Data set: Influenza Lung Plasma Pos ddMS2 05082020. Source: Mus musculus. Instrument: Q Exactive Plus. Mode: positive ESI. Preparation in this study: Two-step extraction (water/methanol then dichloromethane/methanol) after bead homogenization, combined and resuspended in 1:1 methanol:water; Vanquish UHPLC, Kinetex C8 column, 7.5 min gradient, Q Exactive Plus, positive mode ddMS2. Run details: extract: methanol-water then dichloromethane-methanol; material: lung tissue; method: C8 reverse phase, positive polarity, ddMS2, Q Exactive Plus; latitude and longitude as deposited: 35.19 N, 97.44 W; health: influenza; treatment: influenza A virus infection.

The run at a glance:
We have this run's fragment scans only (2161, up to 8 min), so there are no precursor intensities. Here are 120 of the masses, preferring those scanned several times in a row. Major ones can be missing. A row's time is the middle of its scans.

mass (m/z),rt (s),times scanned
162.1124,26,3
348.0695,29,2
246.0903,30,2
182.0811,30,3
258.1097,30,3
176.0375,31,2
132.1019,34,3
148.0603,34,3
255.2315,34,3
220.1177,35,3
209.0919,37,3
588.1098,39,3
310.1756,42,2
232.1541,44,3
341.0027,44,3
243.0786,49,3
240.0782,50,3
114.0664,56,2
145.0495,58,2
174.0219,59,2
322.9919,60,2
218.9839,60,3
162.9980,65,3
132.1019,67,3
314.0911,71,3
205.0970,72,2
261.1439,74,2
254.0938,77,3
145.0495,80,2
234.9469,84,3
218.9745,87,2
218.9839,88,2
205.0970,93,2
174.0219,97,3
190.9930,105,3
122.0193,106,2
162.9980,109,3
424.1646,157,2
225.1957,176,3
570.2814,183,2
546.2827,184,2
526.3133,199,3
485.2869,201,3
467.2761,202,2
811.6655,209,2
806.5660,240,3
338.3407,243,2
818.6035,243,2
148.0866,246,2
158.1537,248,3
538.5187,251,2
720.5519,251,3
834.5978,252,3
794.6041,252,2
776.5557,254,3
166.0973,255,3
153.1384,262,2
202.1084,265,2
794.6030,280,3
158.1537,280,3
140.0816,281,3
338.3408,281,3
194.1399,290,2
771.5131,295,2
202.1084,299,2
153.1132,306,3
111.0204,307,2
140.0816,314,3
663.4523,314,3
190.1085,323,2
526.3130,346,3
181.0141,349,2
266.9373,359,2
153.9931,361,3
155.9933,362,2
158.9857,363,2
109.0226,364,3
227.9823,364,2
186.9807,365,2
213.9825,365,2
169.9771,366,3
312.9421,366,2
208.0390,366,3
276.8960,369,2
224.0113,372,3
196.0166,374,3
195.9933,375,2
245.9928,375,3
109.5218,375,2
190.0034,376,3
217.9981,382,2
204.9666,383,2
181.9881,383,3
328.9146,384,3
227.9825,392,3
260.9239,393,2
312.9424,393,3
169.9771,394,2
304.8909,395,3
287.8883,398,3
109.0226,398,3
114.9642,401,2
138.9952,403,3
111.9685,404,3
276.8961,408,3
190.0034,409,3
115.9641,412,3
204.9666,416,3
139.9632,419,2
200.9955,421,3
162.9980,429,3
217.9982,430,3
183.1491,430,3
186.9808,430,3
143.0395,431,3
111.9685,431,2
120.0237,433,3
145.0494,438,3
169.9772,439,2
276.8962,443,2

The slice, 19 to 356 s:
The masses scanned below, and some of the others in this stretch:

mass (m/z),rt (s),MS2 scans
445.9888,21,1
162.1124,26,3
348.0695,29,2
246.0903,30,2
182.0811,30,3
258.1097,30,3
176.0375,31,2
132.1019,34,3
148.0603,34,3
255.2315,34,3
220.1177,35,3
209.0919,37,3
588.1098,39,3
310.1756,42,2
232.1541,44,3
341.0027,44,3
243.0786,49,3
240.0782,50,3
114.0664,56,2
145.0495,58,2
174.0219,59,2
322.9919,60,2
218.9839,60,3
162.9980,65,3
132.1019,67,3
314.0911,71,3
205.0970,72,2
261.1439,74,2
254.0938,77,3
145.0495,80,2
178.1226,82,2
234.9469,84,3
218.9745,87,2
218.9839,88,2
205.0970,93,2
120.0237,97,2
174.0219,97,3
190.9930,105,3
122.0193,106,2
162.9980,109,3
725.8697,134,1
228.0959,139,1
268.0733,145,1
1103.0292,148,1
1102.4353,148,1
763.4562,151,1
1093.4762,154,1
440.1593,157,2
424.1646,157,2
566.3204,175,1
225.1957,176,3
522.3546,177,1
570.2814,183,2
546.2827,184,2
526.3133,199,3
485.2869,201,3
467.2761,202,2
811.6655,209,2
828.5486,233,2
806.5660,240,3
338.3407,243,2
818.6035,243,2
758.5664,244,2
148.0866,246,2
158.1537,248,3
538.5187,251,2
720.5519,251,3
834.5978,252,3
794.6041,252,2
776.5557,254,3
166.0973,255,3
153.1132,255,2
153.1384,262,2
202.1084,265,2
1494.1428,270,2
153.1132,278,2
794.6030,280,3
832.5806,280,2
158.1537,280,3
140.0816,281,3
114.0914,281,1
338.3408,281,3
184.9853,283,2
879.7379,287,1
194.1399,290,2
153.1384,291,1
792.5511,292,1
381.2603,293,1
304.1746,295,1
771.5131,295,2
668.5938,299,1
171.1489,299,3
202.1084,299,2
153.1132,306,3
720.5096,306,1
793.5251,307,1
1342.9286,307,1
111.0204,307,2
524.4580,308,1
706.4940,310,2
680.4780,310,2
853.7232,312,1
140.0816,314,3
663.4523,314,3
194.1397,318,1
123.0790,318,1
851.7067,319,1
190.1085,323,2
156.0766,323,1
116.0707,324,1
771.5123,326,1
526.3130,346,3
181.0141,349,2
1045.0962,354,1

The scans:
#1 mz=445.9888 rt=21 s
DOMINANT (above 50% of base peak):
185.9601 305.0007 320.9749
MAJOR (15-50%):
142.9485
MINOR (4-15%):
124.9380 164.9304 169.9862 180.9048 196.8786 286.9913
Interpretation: Likely inorganic or metal-containing ion.

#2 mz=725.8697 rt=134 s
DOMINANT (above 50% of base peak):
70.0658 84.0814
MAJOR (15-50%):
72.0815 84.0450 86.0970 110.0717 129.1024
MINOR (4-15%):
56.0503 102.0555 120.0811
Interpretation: By mass alone: 120.0811 C8H10N+, 110.0717 C5H8N3+, 102.0555 C4H8NO2+, 86.0970 C5H12N+, 84.0814 C5H10N+, 84.0450 C4H6NO+, 72.0815 C4H10N+, 70.0658 C4H8N+, 56.0503 C3H6N+.

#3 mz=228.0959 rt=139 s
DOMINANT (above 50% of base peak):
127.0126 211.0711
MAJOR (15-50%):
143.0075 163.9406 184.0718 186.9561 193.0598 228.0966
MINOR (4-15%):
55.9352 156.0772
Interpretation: Losses from the precursor: NH3 to 211.0711, H2O + NH3 to 193.0598. By mass alone: 156.0772 C6H10N3O2+.

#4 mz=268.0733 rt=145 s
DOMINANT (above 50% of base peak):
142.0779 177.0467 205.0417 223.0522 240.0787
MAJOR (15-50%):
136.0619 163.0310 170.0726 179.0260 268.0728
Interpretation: Losses from the precursor: CH3NO to 223.0522. Formula candidates: C12H15NO4P+, score 0.31.

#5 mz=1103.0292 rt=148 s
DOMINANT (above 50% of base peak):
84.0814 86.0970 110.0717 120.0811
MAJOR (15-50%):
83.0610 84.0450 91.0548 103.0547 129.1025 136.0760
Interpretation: By mass alone: 136.0760 C8H10NO+, 120.0811 C8H10N+, 110.0717 C5H8N3+, 103.0547 C8H7+, 91.0548 C7H7+, 86.0970 C5H12N+, 84.0814 C5H10N+, 84.0450 C4H6NO+, 83.0610 C4H7N2+.

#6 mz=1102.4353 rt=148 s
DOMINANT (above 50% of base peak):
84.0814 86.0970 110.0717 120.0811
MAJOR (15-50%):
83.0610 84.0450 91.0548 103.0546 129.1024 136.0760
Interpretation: By mass alone: 120.0811 C8H10N+, 110.0717 C5H8N3+, 103.0546 C8H7+, 91.0548 C7H7+, 86.0970 C5H12N+, 84.0814 C5H10N+, 84.0450 C4H6NO+, 83.0610 C4H7N2+.

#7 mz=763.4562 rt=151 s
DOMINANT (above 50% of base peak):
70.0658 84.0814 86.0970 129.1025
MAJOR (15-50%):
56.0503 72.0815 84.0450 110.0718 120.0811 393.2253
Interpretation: By mass alone: 120.0811 C8H10N+, 110.0718 C5H8N3+, 86.0970 C5H12N+, 84.0814 C5H10N+, 84.0450 C4H6NO+, 72.0815 C4H10N+, 70.0658 C4H8N+, 56.0503 C3H6N+.

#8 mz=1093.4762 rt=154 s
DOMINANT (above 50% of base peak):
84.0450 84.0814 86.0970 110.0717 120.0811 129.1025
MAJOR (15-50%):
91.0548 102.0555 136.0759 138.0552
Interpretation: By mass alone: 120.0811 C8H10N+, 110.0717 C5H8N3+, 102.0555 C4H8NO2+, 91.0548 C7H7+, 86.0970 C5H12N+, 84.0814 C5H10N+, 84.0450 C4H6NO+.

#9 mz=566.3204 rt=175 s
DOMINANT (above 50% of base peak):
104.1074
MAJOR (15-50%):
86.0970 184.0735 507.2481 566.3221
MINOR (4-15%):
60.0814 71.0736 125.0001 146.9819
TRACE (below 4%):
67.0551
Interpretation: C28H50NNaO7P+; most likely C28H50NO7P as [M+Na]+. No structure assigned.
Peak assignments: m/z 566.3221 C28H50NNaO7P+ (precursor); m/z 507.2481 C25H41NaO7P+ (C3H9N lost); m/z 146.9819 C2H5NaO4P+; m/z 104.1074 C5H14NO+; m/z 86.0970 C5H12N+; m/z 60.0814 C3H10N+

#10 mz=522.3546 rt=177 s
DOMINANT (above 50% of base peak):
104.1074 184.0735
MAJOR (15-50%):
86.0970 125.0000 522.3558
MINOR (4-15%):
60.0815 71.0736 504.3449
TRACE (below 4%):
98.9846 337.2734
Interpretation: LPC 18:1, C26H52NO7P, [M+H]+; lysophosphatidylcholine by its class-specific fragments. Double-bond position and branching are not determined.
Peak assignments: m/z 522.3558 C26H53NO7P+ (precursor); m/z 504.3449 C26H51NO6P+ (H2O lost); m/z 184.0735 C5H15NO4P+; m/z 125.0000 C2H6O4P+; m/z 104.1074 C5H14NO+; m/z 86.0970 C5H12N+; m/z 60.0815 C3H10N+

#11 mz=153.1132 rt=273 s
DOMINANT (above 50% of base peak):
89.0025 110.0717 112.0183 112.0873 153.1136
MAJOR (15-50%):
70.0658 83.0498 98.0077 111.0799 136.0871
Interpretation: The ion is C7H13N4+.
Peak assignments: m/z 153.1136 C7H13N4+ (precursor); m/z 136.0871 C7H10N3+ (NH3 lost); m/z 112.0873 C5H10N3+ (C2H3N lost); m/z 110.0717 C5H8N3+ (C2H5N lost); m/z 70.0658 C4H8N+ (C3H5N3 lost)

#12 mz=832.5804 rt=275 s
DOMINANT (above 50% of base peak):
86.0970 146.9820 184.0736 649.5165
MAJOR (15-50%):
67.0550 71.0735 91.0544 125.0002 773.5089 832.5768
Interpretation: Best ion formula, uncertain: C46H84NNaO8P+.
Peak assignments: m/z 832.5768 C46H84NNaO8P+ (precursor); m/z 773.5089 C43H75NaO8P+ (C3H9N lost); m/z 146.9820 C2H5NaO4P+; m/z 91.0544 C7H7+; m/z 86.0970 C5H12N+; m/z 67.0550 C5H7+

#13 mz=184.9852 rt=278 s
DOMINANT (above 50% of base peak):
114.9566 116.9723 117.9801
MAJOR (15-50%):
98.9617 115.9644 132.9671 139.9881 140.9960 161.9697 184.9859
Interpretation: Likely inorganic or metal-containing ion.

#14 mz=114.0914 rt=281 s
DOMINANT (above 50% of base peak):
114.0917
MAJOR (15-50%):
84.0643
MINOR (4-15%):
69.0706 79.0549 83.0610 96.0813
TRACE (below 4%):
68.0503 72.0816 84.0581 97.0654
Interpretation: The ion is C6H12NO+.
Peak assignments: m/z 114.0917 C6H12NO+ (precursor); m/z 97.0654 C6H9O+ (NH3 lost); m/z 96.0813 C6H10N+ (H2O lost); m/z 79.0549 C6H7+ (H2O + NH3 lost); m/z 72.0816 C4H10N+ (C2H2O lost); m/z 69.0706 C5H9+ (CH3NO lost); m/z 68.0503 C4H6N+ (C2H6O lost)

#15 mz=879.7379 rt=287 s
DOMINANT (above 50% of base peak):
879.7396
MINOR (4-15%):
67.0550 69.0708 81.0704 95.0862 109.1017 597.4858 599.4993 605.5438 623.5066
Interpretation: C55H100NaO6+; most likely C55H100O6 as [M+Na]+. No structure assigned. Likely class: Glycerolipids. This scan alone may not settle the call.
Peak assignments: m/z 879.7396 C55H100NaO6+ (precursor); m/z 597.4858 C37H66NaO4+; m/z 109.1017 C8H13+; m/z 95.0862 C7H11+; m/z 81.0704 C6H9+; m/z 69.0708 C5H9+; m/z 67.0550 C5H7+

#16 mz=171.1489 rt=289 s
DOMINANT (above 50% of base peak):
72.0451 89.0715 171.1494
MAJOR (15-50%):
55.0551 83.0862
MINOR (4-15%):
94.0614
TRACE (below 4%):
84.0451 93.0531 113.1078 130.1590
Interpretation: C9H19N2O+; most likely C9H18N2O as [M+H]+. No structure assigned.
Peak assignments: m/z 171.1494 C9H19N2O+ (precursor); m/z 113.1078 C6H13N2+ (C3H6O lost); m/z 89.0715 C3H9N2O+ (C6H10 lost); m/z 83.0862 C6H11+ (C3H8N2O lost); m/z 72.0451 C3H6NO+ (C6H13N lost); m/z 55.0551 C4H7+ (C5H12N2O lost)
Possible structures for C9H18N2O [M+H]+ (probability): 3-Cyclohexyl-1,1-dimethylurea, CN(C)C(=O)NC1CCCCC1 0.27; something else 0.73

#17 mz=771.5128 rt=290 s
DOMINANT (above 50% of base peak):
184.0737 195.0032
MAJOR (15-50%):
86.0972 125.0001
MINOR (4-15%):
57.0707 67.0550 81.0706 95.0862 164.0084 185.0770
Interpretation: By mass alone: 95.0862 C7H11+, 86.0972 C5H12N+, 81.0706 C6H9+, 67.0550 C5H7+, 57.0707 C4H9+.

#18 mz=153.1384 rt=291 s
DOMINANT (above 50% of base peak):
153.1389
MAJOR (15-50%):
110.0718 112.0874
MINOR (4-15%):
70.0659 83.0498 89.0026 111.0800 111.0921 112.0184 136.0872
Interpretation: Best ion formula, uncertain: C9H17N2+. This scan alone may not settle the call.

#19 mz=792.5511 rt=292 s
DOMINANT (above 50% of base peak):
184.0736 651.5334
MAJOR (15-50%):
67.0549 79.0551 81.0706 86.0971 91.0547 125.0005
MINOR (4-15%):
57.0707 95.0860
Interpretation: Best ion formula, uncertain: C45H79NO8P+.
Peak assignments: m/z 184.0736 C5H15NO4P+; m/z 125.0005 C2H6O4P+; m/z 95.0860 C7H11+; m/z 91.0547 C7H7+; m/z 86.0971 C5H12N+; m/z 81.0706 C6H9+; m/z 79.0551 C6H7+; m/z 67.0549 C5H7+; m/z 57.0707 C4H9+

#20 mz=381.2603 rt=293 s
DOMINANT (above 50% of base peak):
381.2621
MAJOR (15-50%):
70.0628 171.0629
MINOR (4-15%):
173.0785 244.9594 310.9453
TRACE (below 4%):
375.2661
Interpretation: Best ion formula, uncertain: C20H38NaO5+. This scan alone may not settle the call.
Peak assignments: m/z 381.2621 C20H38NaO5+ (precursor); m/z 173.0785 C6H14NaO4+; m/z 171.0629 C6H12NaO4+

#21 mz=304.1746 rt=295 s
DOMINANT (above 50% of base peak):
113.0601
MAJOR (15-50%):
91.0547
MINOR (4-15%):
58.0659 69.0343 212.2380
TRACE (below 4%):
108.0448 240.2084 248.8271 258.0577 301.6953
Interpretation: Likely C=C(C)C(=O)OCCOCCOCCOC(=O)C(=C)C (C14H22O6, [M+NH4]+).
Peak assignments: m/z 113.0601 C6H9O2+ from *CCOC(=O)C(=C)C; m/z 91.0547 C7H7+; m/z 69.0343 C4H5O+ from *C(=O)C(=C)C
Possible structures for C14H22O6 [M+NH4]+ (probability): C=C(C)C(=O)OCCOCCOCCOC(=O)C(=C)C 0.75; something else 0.25

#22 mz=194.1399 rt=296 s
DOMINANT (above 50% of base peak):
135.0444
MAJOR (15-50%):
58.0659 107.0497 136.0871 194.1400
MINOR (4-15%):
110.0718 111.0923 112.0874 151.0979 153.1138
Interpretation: Best ion formula, uncertain: C9H16N5+.
Peak assignments: m/z 194.1400 C9H16N5+ (precursor); m/z 153.1138 C7H13N4+ (C2H3N lost); m/z 151.0979 C7H11N4+ (C2H5N lost); m/z 136.0871 C7H10N3+ (C2H6N2 lost); m/z 112.0874 C5H10N3+ (C4H6N2 lost); m/z 111.0923 C6H11N2+ (C3H5N3 lost); m/z 110.0718 C5H8N3+ (C4H8N2 lost); m/z 58.0659 C3H8N+ (C6H8N4 lost)

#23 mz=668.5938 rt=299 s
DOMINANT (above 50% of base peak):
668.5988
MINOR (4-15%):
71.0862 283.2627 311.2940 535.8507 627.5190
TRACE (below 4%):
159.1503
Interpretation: The ion is C42H79NNaO3+. This ion alone may not settle the call.

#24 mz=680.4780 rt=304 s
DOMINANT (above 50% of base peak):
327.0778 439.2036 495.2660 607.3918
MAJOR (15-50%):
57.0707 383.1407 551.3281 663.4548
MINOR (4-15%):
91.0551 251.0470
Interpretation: Best ion formula, uncertain: C42H67NO4P+.
Peak assignments: m/z 663.4548 C42H64O4P+ (NH3 lost); m/z 607.3918 C38H56O4P+ (C4H11N lost); m/z 551.3281 C34H48O4P+ (C8H19N lost); m/z 495.2660 C30H40O4P+ (C12H27N lost); m/z 439.2036 C26H32O4P+; m/z 383.1407 C22H24O4P+; m/z 251.0470 C12H12O4P+; m/z 91.0551 C7H7+; m/z 57.0707 C4H9+

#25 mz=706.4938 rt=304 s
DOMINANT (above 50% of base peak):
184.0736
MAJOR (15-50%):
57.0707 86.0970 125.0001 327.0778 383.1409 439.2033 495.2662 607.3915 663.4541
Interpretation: By mass alone: 86.0970 C5H12N+, 57.0707 C4H9+.

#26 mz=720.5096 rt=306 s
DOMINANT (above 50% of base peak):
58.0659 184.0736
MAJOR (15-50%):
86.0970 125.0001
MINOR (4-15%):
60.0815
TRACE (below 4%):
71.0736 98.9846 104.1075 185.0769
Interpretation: By mass alone: 86.0970 C5H12N+, 60.0815 C3H10N+, 58.0659 C3H8N+.

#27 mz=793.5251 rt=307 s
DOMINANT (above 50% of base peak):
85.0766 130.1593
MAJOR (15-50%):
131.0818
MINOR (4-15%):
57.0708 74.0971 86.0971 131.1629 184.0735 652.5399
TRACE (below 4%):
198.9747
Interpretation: By mass alone: 131.0818 C5H11N2O2+, 130.1593 C8H20N+, 85.0766 C4H9N2+, 74.0971 C4H12N+, 57.0708 C4H9+.

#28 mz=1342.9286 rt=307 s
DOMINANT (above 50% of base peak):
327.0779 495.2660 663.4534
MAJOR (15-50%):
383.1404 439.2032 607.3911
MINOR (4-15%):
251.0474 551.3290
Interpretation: Best ion formula, uncertain: C84H130NO8P2+. This ion alone may not settle the call.
Peak assignments: m/z 383.1404 C15H29O7P2+; m/z 251.0474 C12H12O4P+

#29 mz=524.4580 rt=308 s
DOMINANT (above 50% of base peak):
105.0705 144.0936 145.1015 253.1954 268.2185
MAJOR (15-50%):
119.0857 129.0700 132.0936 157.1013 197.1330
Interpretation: By mass alone: 157.1013 C12H13+, 145.1015 C11H13+, 129.0700 C10H9+, 119.0857 C9H11+, 105.0705 C8H9+. Formula candidates: C32H63NO2P+, score 0.12.

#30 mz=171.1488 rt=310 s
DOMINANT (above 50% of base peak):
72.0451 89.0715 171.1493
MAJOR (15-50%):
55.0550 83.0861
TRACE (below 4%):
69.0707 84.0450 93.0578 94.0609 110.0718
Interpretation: C9H19N2O+; most likely C9H18N2O as [M+H]+. No structure assigned.
Peak assignments: m/z 171.1493 C9H19N2O+ (precursor); m/z 89.0715 C3H9N2O+ (C6H10 lost); m/z 84.0450 C4H6NO+ (C5H13N lost); m/z 83.0861 C6H11+ (C3H8N2O lost); m/z 72.0451 C3H6NO+ (C6H13N lost); m/z 55.0550 C4H7+ (C5H12N2O lost)
Possible structures for C9H18N2O [M+H]+ (probability): 3-Cyclohexyl-1,1-dimethylurea, CN(C)C(=O)NC1CCCCC1 0.28; something else 0.72

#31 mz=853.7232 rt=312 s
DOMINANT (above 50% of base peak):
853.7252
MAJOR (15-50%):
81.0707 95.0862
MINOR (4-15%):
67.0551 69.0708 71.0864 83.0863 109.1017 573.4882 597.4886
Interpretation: Best ion formula, uncertain: C53H98NaO6+. This scan alone may not settle the call.
Peak assignments: m/z 853.7252 C53H98NaO6+ (precursor); m/z 597.4886 C37H66NaO4+; m/z 109.1017 C8H13+; m/z 95.0862 C7H11+; m/z 83.0863 C6H11+; m/z 81.0707 C6H9+; m/z 71.0864 C5H11+; m/z 69.0708 C5H9+; m/z 67.0551 C5H7+

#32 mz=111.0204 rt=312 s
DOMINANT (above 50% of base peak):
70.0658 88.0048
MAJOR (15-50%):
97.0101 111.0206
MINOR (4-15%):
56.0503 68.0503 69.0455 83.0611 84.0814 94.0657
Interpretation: No annotation.

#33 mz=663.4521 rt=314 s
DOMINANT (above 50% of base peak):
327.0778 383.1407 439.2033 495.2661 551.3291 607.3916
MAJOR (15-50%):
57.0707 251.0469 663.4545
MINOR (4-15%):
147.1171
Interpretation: Losses from the precursor: C4H8 to 607.3916. By mass alone: 147.1171 C11H15+, 57.0707 C4H9+.

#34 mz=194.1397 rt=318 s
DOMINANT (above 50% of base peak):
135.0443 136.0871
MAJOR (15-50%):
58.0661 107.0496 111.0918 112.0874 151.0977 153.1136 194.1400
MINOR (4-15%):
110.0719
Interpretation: Best ion formula, uncertain: C9H16N5+.
Peak assignments: m/z 194.1400 C9H16N5+ (precursor); m/z 153.1136 C7H13N4+ (C2H3N lost); m/z 151.0977 C7H11N4+ (C2H5N lost); m/z 136.0871 C7H10N3+ (C2H6N2 lost); m/z 112.0874 C5H10N3+ (C4H6N2 lost); m/z 111.0918 C6H11N2+ (C3H5N3 lost); m/z 110.0719 C5H8N3+ (C4H8N2 lost); m/z 58.0661 C3H8N+ (C6H8N4 lost)

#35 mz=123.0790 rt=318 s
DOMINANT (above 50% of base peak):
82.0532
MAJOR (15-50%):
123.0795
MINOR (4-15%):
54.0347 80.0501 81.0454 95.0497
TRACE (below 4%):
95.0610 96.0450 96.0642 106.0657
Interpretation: By mass alone: 95.0497 C6H7O+, 81.0454 C4H5N2+, 80.0501 C5H6N+.

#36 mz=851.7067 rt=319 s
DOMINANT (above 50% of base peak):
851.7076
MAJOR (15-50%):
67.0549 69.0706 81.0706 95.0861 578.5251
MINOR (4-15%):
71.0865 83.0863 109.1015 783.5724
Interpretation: By mass alone: 109.1015 C8H13+, 95.0861 C7H11+, 83.0863 C6H11+, 81.0706 C6H9+, 71.0865 C5H11+, 69.0706 C5H9+, 67.0549 C5H7+.

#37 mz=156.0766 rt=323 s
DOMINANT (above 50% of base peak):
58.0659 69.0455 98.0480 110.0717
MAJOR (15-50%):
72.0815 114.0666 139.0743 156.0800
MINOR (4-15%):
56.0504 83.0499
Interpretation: C6H10N3O2+; most likely C6H9N3O2 as [M+H]+. No structure assigned.
Peak assignments: m/z 139.0743 C6H9N3O+•; m/z 114.0666 C4H8N3O+ (C2H2O lost); m/z 110.0717 C5H8N3+ (CH2O2 lost); m/z 83.0499 C5H7O+ (CH3N3O lost); m/z 72.0815 C4H10N+ (C2N2O2 lost); m/z 69.0455 C3H5N2+ (C3H5NO2 lost); m/z 58.0659 C3H8N+ (C3H2N2O2 lost); m/z 56.0504 C3H6N+ (C3H4N2O2 lost)
Possible structures for C6H9N3O2 [M+H]+ (probability): histidine, NC(Cc1c[nH]cn1)C(=O)O 0.36; something else 0.64

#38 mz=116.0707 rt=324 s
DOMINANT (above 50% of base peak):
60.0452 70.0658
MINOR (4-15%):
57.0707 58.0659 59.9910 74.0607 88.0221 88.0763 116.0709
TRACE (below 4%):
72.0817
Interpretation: Likely Proline, O=C(O)C1CCCN1 (C5H9NO2, [M+H]+). Likely class: Carboxylic acids and derivatives.
Peak assignments: m/z 116.0709 C5H10NO2+ (precursor); m/z 88.0763 C4H10NO+ (CO lost); m/z 74.0607 C3H8NO+ (C2H2O lost); m/z 70.0658 C4H8N+ pyrrolinium (proline/pyrrolidine immonium); m/z 60.0452 C2H6NO+ (C3H4O lost); m/z 58.0659 C3H8N+ (C2H2O2 lost); m/z 57.0707 C4H9+ (CHNO2 lost)
Possible structures for C5H9NO2 [M+H]+ (probability): Proline, O=C(O)C1CCCN1 0.85; something else 0.15

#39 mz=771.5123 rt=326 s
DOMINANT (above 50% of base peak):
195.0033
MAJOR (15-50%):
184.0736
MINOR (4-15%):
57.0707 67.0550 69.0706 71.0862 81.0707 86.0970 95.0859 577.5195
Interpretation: By mass alone: 95.0859 C7H11+, 86.0970 C5H12N+, 81.0707 C6H9+, 71.0862 C5H11+, 69.0706 C5H9+, 67.0550 C5H7+, 57.0707 C4H9+.

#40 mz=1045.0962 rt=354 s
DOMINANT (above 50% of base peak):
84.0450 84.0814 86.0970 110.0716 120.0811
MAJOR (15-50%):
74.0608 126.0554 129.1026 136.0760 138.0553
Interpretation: By mass alone: 138.0553 C7H8NO2+, 136.0760 C8H10NO+, 129.1026 C6H13N2O+, 126.0554 C6H8NO2+, 120.0811 C8H10N+, 110.0716 C5H8N3+, 86.0970 C5H12N+, 84.0814 C5H10N+, 84.0450 C4H6NO+, 74.0608 C3H8NO+.

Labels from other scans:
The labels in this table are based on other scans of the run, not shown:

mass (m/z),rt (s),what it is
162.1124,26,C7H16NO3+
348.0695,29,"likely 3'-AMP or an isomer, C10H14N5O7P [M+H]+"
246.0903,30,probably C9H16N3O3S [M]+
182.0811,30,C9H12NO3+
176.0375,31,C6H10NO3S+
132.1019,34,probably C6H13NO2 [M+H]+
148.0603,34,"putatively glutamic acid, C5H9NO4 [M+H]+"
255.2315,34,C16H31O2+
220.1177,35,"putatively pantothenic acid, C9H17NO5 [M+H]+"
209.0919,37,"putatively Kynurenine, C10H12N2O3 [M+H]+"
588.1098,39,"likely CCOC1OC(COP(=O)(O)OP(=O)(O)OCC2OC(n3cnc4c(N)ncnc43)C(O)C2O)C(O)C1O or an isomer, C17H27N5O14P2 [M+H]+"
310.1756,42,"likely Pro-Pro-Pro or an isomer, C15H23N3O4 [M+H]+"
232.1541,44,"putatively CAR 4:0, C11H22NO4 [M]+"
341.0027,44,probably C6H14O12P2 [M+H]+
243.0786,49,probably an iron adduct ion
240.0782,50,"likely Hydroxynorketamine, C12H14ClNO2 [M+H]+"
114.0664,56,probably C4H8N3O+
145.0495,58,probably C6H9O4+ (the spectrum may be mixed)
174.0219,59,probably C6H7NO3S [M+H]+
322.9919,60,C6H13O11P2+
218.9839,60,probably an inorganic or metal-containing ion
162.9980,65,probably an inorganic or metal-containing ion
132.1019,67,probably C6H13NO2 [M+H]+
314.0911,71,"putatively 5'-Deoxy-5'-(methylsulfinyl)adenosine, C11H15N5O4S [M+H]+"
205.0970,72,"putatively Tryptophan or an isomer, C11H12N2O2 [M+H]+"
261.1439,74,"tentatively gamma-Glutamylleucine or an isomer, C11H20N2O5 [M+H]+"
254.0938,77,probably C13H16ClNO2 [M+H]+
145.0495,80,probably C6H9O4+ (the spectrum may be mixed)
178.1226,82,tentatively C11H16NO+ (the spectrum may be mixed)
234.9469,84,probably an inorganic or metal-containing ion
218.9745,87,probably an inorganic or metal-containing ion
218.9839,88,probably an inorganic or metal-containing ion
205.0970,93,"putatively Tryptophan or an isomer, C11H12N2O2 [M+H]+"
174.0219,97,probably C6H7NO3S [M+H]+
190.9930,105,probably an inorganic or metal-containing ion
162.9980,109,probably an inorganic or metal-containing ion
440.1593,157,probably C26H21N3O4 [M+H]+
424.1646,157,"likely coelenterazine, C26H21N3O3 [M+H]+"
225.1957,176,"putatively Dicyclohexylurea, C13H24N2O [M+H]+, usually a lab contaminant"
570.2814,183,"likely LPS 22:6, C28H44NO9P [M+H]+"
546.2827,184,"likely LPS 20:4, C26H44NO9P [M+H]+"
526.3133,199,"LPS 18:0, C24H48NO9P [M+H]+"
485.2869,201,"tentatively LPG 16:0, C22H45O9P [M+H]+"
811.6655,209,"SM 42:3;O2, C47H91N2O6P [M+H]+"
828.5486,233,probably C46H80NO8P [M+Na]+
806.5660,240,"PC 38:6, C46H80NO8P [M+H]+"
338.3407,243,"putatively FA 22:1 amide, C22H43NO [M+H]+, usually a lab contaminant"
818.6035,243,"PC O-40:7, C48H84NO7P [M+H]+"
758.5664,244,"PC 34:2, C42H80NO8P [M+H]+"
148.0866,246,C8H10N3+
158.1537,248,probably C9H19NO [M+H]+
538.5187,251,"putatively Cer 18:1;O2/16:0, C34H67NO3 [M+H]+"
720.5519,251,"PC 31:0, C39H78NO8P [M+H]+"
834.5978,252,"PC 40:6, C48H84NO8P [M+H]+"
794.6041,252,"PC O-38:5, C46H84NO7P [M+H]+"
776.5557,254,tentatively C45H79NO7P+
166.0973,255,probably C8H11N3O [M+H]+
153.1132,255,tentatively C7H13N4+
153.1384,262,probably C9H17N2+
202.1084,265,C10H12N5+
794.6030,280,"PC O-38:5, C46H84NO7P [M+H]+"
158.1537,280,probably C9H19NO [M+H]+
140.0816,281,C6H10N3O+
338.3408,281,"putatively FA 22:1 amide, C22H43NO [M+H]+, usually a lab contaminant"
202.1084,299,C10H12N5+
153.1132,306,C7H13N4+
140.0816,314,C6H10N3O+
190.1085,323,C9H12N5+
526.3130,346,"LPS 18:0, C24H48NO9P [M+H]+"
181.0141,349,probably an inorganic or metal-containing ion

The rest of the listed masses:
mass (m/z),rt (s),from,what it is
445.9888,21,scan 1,probably an inorganic or metal-containing ion
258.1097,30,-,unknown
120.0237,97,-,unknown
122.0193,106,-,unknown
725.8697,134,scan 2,unknown
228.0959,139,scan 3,unknown
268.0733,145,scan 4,unknown
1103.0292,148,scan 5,unknown
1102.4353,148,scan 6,unknown
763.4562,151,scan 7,unknown
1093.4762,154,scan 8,unknown
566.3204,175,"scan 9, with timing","probably C28H50NO7P [M+Na]+, though it may just be [M+2Na-H]+ of the molecule that gives 522.3546 (LPC 18:1)"
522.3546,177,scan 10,"LPC 18:1, C26H52NO7P [M+H]+"
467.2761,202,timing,probably [M+H-H2O]+ of the molecule that gives 485.2869 (tentatively LPG 16:0)
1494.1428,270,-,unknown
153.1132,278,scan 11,C7H13N4+
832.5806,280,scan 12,tentatively C46H84NNaO8P+
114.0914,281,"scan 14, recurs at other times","C6H12NO+ (perhaps background, or a peak's tail)"
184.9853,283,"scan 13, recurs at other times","probably an inorganic or metal-containing ion (perhaps background, or a peak's tail)"
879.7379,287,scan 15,probably C55H100O6 [M+Na]+
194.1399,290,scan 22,tentatively C9H16N5+
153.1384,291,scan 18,tentatively C9H17N2+
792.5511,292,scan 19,tentatively C45H79NO8P+
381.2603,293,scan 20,tentatively C20H38NaO5+
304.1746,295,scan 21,"likely C=C(C)C(=O)OCCOCCOCCOC(=O)C(=C)C, C14H22O6 [M+NH4]+, usually a lab contaminant"
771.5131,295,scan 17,unknown
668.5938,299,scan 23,probably C42H79NNaO3+
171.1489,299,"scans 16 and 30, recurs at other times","probably C9H18N2O [M+H]+ (perhaps background, or a peak's tail)"
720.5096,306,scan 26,unknown
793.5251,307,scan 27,unknown
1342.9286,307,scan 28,tentatively C84H130NO8P2+
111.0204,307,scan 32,unknown
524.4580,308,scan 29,unknown
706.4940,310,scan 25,unknown
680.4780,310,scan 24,tentatively C42H67NO4P+
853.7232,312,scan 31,tentatively C53H98NaO6+
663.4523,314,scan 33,unknown
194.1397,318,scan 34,tentatively C9H16N5+
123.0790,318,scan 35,unknown
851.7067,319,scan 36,unknown
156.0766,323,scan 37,probably C6H9N3O2 [M+H]+
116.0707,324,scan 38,"likely Proline, C5H9NO2 [M+H]+"
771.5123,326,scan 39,unknown
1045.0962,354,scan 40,unknown

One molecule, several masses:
- At 201 s, 2 masses probably come from one molecule, tentatively LPG 16:0 (C22H45O9P): 485.2869 [M+H]+ and 467.2761 [M+H-H2O]+.